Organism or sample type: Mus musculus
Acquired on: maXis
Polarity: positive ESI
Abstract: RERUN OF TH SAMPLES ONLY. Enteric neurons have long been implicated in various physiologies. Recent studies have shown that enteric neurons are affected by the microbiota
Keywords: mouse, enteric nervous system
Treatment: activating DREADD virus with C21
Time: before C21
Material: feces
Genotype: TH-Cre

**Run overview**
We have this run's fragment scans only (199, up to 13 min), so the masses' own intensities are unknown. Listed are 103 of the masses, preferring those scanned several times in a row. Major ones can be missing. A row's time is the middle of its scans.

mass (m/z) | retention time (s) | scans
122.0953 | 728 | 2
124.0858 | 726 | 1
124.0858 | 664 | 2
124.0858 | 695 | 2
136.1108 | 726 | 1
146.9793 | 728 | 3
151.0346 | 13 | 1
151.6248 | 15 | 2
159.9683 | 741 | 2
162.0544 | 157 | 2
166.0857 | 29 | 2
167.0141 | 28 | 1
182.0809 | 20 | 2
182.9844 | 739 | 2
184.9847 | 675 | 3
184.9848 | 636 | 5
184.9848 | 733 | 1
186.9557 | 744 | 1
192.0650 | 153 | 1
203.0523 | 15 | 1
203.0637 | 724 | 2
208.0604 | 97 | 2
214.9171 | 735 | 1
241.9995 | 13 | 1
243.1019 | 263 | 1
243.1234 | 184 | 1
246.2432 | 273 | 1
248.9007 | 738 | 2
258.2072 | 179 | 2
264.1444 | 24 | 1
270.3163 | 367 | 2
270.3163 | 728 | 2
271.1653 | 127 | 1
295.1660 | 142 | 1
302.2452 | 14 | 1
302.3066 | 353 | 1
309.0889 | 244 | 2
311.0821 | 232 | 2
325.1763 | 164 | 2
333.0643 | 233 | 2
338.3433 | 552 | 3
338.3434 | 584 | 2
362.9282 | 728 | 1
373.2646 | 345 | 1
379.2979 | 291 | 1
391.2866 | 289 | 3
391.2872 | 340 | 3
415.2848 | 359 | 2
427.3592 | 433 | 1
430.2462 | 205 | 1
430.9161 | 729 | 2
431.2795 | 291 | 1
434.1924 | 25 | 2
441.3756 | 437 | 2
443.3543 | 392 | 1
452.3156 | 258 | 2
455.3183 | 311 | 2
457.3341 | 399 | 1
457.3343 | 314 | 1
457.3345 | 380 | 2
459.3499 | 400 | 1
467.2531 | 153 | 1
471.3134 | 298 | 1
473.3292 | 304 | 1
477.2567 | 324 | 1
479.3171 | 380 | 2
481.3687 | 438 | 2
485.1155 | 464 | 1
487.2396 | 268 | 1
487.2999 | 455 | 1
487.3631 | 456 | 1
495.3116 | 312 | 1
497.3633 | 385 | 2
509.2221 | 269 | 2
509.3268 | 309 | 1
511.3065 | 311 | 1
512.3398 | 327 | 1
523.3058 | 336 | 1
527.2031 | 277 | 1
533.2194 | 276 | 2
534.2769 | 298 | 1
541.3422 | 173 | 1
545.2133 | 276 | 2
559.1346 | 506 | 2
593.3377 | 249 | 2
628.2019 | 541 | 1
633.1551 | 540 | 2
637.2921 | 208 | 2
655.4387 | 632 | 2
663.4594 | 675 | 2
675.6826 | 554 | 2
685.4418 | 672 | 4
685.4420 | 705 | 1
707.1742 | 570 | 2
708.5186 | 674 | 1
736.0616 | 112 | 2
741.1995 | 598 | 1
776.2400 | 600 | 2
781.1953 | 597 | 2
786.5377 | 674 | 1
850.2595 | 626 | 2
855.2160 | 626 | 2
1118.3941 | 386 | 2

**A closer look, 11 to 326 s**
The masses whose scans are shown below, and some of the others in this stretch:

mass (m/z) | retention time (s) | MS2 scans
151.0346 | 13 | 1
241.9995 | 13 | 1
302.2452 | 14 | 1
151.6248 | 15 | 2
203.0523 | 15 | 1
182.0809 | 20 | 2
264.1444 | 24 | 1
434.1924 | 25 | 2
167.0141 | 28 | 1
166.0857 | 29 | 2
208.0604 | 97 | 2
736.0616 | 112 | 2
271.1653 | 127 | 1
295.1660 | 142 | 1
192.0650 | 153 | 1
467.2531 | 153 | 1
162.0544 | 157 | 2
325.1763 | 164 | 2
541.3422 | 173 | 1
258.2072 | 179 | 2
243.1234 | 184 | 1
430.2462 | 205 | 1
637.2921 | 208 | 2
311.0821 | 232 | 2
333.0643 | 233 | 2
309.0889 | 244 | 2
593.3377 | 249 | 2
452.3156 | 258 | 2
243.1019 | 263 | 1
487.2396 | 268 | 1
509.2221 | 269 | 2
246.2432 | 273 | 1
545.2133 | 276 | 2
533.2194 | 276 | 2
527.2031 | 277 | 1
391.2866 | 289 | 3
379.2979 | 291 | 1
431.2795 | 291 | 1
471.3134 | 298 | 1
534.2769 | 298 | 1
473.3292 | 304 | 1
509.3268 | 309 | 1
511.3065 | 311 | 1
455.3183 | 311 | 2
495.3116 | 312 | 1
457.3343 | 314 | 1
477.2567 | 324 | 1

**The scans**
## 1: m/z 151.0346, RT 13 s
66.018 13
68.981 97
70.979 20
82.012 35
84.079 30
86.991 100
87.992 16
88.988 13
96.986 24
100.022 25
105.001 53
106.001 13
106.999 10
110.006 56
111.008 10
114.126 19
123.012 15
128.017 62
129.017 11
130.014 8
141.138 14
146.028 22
Likely magnesium adduct ion: MgC5H7N2O2+.

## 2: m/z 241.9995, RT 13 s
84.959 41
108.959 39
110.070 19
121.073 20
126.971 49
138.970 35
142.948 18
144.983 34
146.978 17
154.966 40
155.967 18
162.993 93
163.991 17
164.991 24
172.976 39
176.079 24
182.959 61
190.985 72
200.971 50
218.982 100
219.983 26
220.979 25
Likely inorganic or metal-containing ion.

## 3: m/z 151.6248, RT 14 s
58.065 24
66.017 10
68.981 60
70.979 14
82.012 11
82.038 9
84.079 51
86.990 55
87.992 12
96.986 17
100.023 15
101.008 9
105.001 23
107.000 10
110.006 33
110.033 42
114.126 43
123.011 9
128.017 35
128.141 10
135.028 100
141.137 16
Formula: undetermined. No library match.

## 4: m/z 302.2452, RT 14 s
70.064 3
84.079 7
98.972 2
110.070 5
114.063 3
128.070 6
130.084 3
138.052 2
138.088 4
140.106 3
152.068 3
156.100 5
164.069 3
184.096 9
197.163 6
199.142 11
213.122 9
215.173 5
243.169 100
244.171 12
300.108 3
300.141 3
Best ion formula, uncertain: C15H32N3O3+.
Peak formulas, by exact mass: 243.169: C12H23N2O3+ (loss of C3H9N); 215.173: C11H23N2O2+ (loss of C4H9NO); 199.142: C10H19N2O2+; 197.163: C11H21N2O+; 156.100: C8H14NO2+; 128.070: C6H10NO2+; 110.070: C5H8N3+; 84.079: C5H10N+

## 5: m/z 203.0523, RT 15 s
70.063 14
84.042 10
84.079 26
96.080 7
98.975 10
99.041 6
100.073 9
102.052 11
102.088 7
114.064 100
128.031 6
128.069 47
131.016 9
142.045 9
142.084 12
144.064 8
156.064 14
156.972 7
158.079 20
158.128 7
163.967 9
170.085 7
Formula: undetermined. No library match.

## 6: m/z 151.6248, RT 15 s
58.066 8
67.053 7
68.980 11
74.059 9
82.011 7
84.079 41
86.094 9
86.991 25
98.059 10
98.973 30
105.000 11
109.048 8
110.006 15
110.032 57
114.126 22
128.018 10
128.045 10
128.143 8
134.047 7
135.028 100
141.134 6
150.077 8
Formula: undetermined. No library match.

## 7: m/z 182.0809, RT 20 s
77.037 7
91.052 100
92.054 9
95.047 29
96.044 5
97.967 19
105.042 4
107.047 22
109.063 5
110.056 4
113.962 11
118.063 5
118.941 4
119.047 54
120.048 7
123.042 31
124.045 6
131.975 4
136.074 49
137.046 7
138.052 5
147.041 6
Likely Tyrosine, NC(Cc1ccc(O)cc1)C(=O)O (C9H11NO3, [M+H]+). Class: Carboxylic acids and derivatives.
Structure candidates for C9H11NO3 [M+H]+, most likely first: Tyrosine, NC(Cc1ccc(O)cc1)C(=O)O, p=0.88; other, p=0.12
Peak formulas, by exact mass: 136.074: C8H10NO+ tyrosine immonium; 123.042: C7H7O2+ (loss of C2H5NO); 109.063: C7H9O+ from *Cc1ccc(O)cc1; 107.047: C7H7O+ hydroxybenzyl; 96.044: C5H6NO+ (loss of C4H6O2); 95.047: C6H7O+ from *c1ccc(O)cc1; 91.052: C7H7+ benzyl/tropylium; 77.037: C6H5+ phenyl

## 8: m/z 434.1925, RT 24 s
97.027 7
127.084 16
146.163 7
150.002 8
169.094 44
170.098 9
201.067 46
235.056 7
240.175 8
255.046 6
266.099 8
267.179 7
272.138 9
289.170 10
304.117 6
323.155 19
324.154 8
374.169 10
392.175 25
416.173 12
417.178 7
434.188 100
Neutral losses: C2H2O to 392.175. Fragments with one fitting formula: 146.163 C7H20N3+. Formula: undetermined. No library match.

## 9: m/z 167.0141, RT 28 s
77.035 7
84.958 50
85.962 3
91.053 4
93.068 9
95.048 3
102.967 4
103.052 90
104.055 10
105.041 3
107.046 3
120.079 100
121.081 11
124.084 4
Formula: undetermined. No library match.

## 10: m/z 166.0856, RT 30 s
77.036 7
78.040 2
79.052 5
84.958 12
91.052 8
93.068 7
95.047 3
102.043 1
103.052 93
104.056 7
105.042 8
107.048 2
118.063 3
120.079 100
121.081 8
Neutral losses: CH2O2 to 120.079. Fragments with one fitting formula: 120.079 C8H10N+, 103.052 C8H7+, 93.068 C7H9+. Possible markers: 120.079 (phenylalanine immonium). Formula: undetermined. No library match.

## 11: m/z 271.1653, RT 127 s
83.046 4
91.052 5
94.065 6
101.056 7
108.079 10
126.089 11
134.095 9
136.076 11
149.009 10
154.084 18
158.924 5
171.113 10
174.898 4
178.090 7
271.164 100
Best ion formula, uncertain: C13H23N2O4+. A better scan would help confirm this.

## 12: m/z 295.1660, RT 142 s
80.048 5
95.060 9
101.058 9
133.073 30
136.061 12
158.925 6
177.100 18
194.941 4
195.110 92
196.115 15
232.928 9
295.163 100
Best ion formula, uncertain: C15H23N2O4+.
Peak formulas, by exact mass: 295.163: C15H23N2O4+ (precursor); 195.110: C10H15N2O2+; 177.100: C10H13N2O+; 136.061: C7H8N2O+•; 101.058: C5H9O2+; 95.060: C5H7N2+; 80.048: C5H6N+

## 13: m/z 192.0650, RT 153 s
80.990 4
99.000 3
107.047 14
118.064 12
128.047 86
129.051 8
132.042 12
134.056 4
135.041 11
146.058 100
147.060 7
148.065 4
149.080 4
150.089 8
Neutral losses: C2H4O2 to 132.042, CH2O2 + H2O to 128.047. Fragments with one fitting formula: 118.064 C8H8N+. Formula: undetermined. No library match.

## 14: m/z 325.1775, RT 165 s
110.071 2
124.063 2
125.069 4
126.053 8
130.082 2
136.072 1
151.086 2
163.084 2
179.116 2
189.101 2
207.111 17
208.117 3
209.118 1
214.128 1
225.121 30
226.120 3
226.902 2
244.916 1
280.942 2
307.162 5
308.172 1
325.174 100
Neutral losses: H2O to 307.162. Ranked ion formulas (unconfirmed): C16H25N2O5+ 0.40. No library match.

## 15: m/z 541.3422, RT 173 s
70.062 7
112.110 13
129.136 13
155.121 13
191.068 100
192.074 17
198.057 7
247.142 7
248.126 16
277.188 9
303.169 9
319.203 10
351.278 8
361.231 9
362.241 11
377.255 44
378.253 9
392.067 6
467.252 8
Ion C30H45N4O5+, likely [M+H]+ of C30H44N4O5; structure open.
Peak formulas, by exact mass: 377.255: C25H33N2O+; 319.203: C23H27O+; 303.169: C17H23N2O3+; 277.188: C16H25N2O2+; 248.126: C14H18NO3+; 247.142: C14H19N2O2+; 191.068: C11H11O3+; 112.110: C7H14N+

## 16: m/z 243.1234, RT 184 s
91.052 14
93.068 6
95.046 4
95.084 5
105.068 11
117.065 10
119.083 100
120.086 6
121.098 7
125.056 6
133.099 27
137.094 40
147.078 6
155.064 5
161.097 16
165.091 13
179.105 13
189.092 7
Ion formula C12H19O5+; adduct and structure open. A better scan would help confirm this.

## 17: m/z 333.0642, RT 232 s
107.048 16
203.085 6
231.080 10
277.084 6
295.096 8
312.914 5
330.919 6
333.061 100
Ion formula C12H14N4NaO4S+; adduct and structure open. This ion alone may not settle the call.

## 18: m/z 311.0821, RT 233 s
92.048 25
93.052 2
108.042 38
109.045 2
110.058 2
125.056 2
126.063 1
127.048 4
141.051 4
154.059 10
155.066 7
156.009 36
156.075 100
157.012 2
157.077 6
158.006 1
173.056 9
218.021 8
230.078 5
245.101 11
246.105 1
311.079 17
Sulfadimethoxine, C12H14N4O4S, [M+H]+, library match (level 2). SMILES COc1cc(NS(=O)(=O)c2ccc(N)cc2)nc(OC)n1 The isomer Sulfadoxine (COc1ncnc(NS(=O)(=O)c2ccc(N)cc2)c1OC) fits about as well. (Benzenoids / Benzene and substituted derivatives).
Peak formulas, by exact mass: 311.079: C12H15N4O4S+ (precursor); 245.101: C12H13N4O2+ (loss of H2O2S); 218.021: C6H8N3O4S+ (loss of C6H7N); 156.075: C6H10N3O2+; 156.009: C6H6NO2S+; 154.059: C6H8N3O2+; 127.048: C5H7N2O2+; 108.042: C6H6NO+; 92.048: C6H6N+

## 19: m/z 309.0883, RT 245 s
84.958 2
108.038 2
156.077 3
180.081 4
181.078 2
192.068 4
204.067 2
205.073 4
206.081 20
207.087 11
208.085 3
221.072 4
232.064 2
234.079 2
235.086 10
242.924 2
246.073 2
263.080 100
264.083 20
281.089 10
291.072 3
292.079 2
Likely Flazin, O=C(O)c1cc2c([nH]c3ccccc32)c(-c2ccc(CO)o2)n1 (C17H12N2O4, [M+H]+). Class: Harmala alkaloids.
Structure candidates for C17H12N2O4 [M+H]+, most likely first: Flazin, O=C(O)c1cc2c([nH]c3ccccc32)c(-c2ccc(CO)o2)n1, p=0.81; other, p=0.19
Peak formulas, by exact mass: 281.089: C16H13N2O3+ (loss of CO); 263.080: C16H11N2O2+ (loss of CH2O2); 206.081: C14H10N2+•; 205.073: C14H9N2+

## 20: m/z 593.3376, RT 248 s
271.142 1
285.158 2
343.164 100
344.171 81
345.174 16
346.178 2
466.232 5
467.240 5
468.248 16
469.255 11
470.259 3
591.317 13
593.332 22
Ion C33H45N4O6+, likely [M+H]+ of C33H44N4O6; structure open. Class: Tetrapyrroles and derivatives.
Structure candidates for C33H44N4O6 [M+H]+, most likely first: CCC1=C(C)C(=O)NC1CC1=NC(=Cc2[nH]c(CC3NC(=O)C(CC)C3C)c(C)c2CCC(=O)O)C(CCC(=O)O)=C1C (in silico), p=0.12; CCC=C(C)C(Cc1[nH]c(C=C2N=C(CC3NC(=O)C(C)=C3CC)C(C)=C2CCC(=O)O)c(CCC(=O)O)c1C)NC=O, p=0.04; other, p=0.84
Peak formulas, by exact mass: 593.332: C33H45N4O6+ (precursor); 468.248: C31H34NO3+; 466.232: C31H32NO3+; 344.171: C22H22N3O+

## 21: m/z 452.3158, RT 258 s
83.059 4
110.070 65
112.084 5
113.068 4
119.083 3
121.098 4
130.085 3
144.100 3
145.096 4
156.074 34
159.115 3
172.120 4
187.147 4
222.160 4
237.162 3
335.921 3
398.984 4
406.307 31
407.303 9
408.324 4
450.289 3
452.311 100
Fragments with one fitting formula: 156.074 C6H10N3O2+, 110.070 C5H8N3+, 83.059 C4H7N2+. Possible markers: 110.070 (histidine immonium). Formula: undetermined. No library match.

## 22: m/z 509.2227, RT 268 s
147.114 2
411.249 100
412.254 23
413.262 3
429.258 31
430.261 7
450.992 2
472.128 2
Neutral losses: SO3 to 429.258. Ranked ion formulas (unconfirmed): C26H37O8S+ 0.16. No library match.

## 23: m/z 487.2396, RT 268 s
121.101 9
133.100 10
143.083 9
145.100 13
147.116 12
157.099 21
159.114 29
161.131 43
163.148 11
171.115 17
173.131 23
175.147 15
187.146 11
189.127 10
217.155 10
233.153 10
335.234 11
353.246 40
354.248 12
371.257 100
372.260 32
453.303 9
Best ion formula, uncertain: C24H39O8S+. Class: Steroids and steroid derivatives. A better scan would help confirm this.
Structure candidates for C24H38O8S [M+H]+, most likely first: CC(CCC(=O)O)C1CCC2C3C(OS(=O)(=O)O)CC4CC(=O)CCC4(C)C3CC(O)C12C, p=0.14; other, p=0.86
Peak formulas, by exact mass: 371.257: C21H39O3S+; 353.246: C21H37O2S+; 233.153: C12H25O2S+; 187.146: C14H19+; 175.147: C13H19+; 173.131: C13H17+; 171.115: C13H15+; 161.131: C12H17+; 159.114: C12H15+; 157.099: C12H13+; 147.116: C11H15+; 145.100: C11H13+; 143.083: C11H11+; 133.100: C10H13+

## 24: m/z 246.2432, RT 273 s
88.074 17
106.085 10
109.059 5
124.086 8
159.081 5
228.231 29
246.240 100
Ion formula C14H32NO2+; adduct and structure open. A better scan would help confirm this.

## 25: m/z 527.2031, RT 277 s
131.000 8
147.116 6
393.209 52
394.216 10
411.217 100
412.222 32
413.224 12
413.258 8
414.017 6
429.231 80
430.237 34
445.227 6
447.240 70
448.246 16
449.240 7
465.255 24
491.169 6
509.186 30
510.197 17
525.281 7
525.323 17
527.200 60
Neutral losses: H2O to 509.186, SO3 to 447.240. Formula: undetermined. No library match.

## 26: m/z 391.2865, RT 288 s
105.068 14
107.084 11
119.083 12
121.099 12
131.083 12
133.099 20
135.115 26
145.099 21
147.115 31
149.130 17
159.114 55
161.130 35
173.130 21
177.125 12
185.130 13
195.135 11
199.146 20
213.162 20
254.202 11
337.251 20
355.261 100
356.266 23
Ion C24H39O4+, likely [M+H]+ of C24H38O4; structure open. Class: Steroids and steroid derivatives.
Structure candidates, most likely first: CC(CCC(=O)O)C1CCC2C3CC(=O)C4CC(O)CCC4(C)C3CCC12C as [M+H]+, p=0.16; 3beta,7beta-Dihydroxychol-5-en-24-oic Acid, CC(CCC(=O)O)C1CCC2C3C(O)C=C4CC(O)CCC4(C)C3CCC12C as [M+H]+, p=0.06; Muricholic acid, CC(CCC(=O)O)C1CCC2C3C(O)C(O)C4CC(O)CCC4(C)C3CCC12C as [M+H-H2O]+, p=0.04; 12alpha-hydroxy-3-oxo-5beta-cholan-24-oate, CC(CCC(=O)O)C1CCC2C3CCC4CC(=O)CCC4(C)C3CC(O)C12C as [M+H]+, p=0.04; other, p=0.70
Peak formulas, by exact mass: 254.202: C19H26+•; 213.162: C16H21+; 199.146: C15H19+; 195.135: C12H19O2+; 185.130: C14H17+; 177.125: C12H17O+; 173.130: C13H17+; 161.130: C12H17+; 159.114: C12H15+; 149.130: C11H17+; 147.115: C11H15+; 145.099: C11H13+; 135.115: C10H15+; 133.099: C10H13+; 131.083: C10H11+; 121.099: C9H13+; 119.083: C9H11+; 107.084: C8H11+; 105.068: C8H9+

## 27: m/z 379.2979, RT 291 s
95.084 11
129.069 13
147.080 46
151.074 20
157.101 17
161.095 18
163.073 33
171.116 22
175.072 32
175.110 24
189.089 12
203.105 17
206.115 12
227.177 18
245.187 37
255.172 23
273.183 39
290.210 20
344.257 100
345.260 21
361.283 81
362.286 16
Best ion formula, uncertain: C22H39N2O3+.

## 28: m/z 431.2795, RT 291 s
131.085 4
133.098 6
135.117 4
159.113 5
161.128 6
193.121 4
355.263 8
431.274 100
Best ion formula, uncertain: C24H40NaO5+.
Peak formulas, by exact mass: 431.274: C24H40NaO5+ (precursor); 193.121: C12H17O2+; 131.085: C10H11+

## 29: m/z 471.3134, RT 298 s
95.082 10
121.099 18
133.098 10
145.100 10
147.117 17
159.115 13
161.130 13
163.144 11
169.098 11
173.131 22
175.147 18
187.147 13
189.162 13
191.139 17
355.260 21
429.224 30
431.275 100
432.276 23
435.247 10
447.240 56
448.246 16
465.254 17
Best ion formula, uncertain: C29H43O5+.

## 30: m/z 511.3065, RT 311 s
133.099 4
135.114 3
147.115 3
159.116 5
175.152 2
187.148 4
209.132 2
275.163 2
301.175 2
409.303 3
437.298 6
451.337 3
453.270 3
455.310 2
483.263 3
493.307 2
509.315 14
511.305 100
Neutral losses: C2H2O3 to 437.298. Fragments with one fitting formula: 147.115 C11H15+, 133.099 C10H13+. Formula: undetermined. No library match.

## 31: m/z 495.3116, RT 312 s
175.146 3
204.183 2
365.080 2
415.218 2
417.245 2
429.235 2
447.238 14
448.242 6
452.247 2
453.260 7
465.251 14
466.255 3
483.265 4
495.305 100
Best ion formula, uncertain: C29H44NaO5+. This ion alone may not settle the call.

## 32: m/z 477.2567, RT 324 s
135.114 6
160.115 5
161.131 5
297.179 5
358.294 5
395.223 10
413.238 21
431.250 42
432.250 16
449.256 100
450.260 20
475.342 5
Neutral losses: CO to 449.256. Fragments with one fitting formula: 161.131 C12H17+. Formula: undetermined. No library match.

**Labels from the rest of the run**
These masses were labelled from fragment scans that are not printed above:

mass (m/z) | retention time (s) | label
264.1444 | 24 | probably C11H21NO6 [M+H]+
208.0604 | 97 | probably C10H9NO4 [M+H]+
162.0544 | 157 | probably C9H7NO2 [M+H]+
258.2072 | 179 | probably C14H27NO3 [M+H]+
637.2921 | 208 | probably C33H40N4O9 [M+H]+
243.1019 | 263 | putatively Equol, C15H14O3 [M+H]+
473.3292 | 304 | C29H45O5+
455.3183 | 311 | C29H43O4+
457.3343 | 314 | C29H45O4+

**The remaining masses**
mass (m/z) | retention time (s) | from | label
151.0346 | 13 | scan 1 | probably a magnesium adduct ion
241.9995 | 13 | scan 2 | probably an inorganic or metal-containing ion
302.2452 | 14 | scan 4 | tentatively C15H32N3O3+
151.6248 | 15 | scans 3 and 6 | unassigned
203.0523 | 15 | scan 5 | unassigned
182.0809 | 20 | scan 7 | likely Tyrosine, C9H11NO3 [M+H]+
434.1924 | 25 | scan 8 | unassigned
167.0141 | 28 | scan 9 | unassigned
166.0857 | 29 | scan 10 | unassigned
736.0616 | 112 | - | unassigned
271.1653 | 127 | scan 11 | tentatively C13H23N2O4+
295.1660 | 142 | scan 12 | tentatively C15H23N2O4+
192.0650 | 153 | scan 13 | unassigned
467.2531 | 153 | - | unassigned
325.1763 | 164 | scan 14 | unassigned
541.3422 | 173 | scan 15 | probably C30H44N4O5 [M+H]+
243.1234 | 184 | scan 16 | probably C12H19O5+
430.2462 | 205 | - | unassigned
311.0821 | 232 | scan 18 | putatively Sulfadimethoxine or an isomer, C12H14N4O4S [M+H]+, often an added standard
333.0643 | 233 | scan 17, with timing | probably [M+Na]+ of the molecule that gives 311.0821 (putatively Sulfadimethoxine or an isomer), often an added standard
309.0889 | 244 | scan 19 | likely Flazin, C17H12N2O4 [M+H]+
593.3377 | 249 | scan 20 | probably C33H44N4O6 [M+H]+
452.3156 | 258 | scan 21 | unassigned
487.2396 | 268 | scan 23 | tentatively C24H39O8S+
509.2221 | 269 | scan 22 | unassigned
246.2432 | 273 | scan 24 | probably C14H32NO2+
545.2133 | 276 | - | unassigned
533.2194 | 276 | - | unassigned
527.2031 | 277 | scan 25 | unassigned
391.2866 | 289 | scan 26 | probably C24H38O4 [M+H]+
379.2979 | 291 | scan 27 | tentatively C22H39N2O3+
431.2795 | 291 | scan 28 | tentatively C24H40NaO5+
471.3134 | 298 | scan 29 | tentatively C29H43O5+
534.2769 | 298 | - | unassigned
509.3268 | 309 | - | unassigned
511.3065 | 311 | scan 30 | unassigned
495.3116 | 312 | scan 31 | tentatively C29H44NaO5+
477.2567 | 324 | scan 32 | unassigned

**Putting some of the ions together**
- At 232 s, 2 masses probably come from one molecule, putatively Sulfadimethoxine or an isomer (C12H14N4O4S), often an added standard: 311.0821 [M+H]+ and 333.0643 [M+Na]+.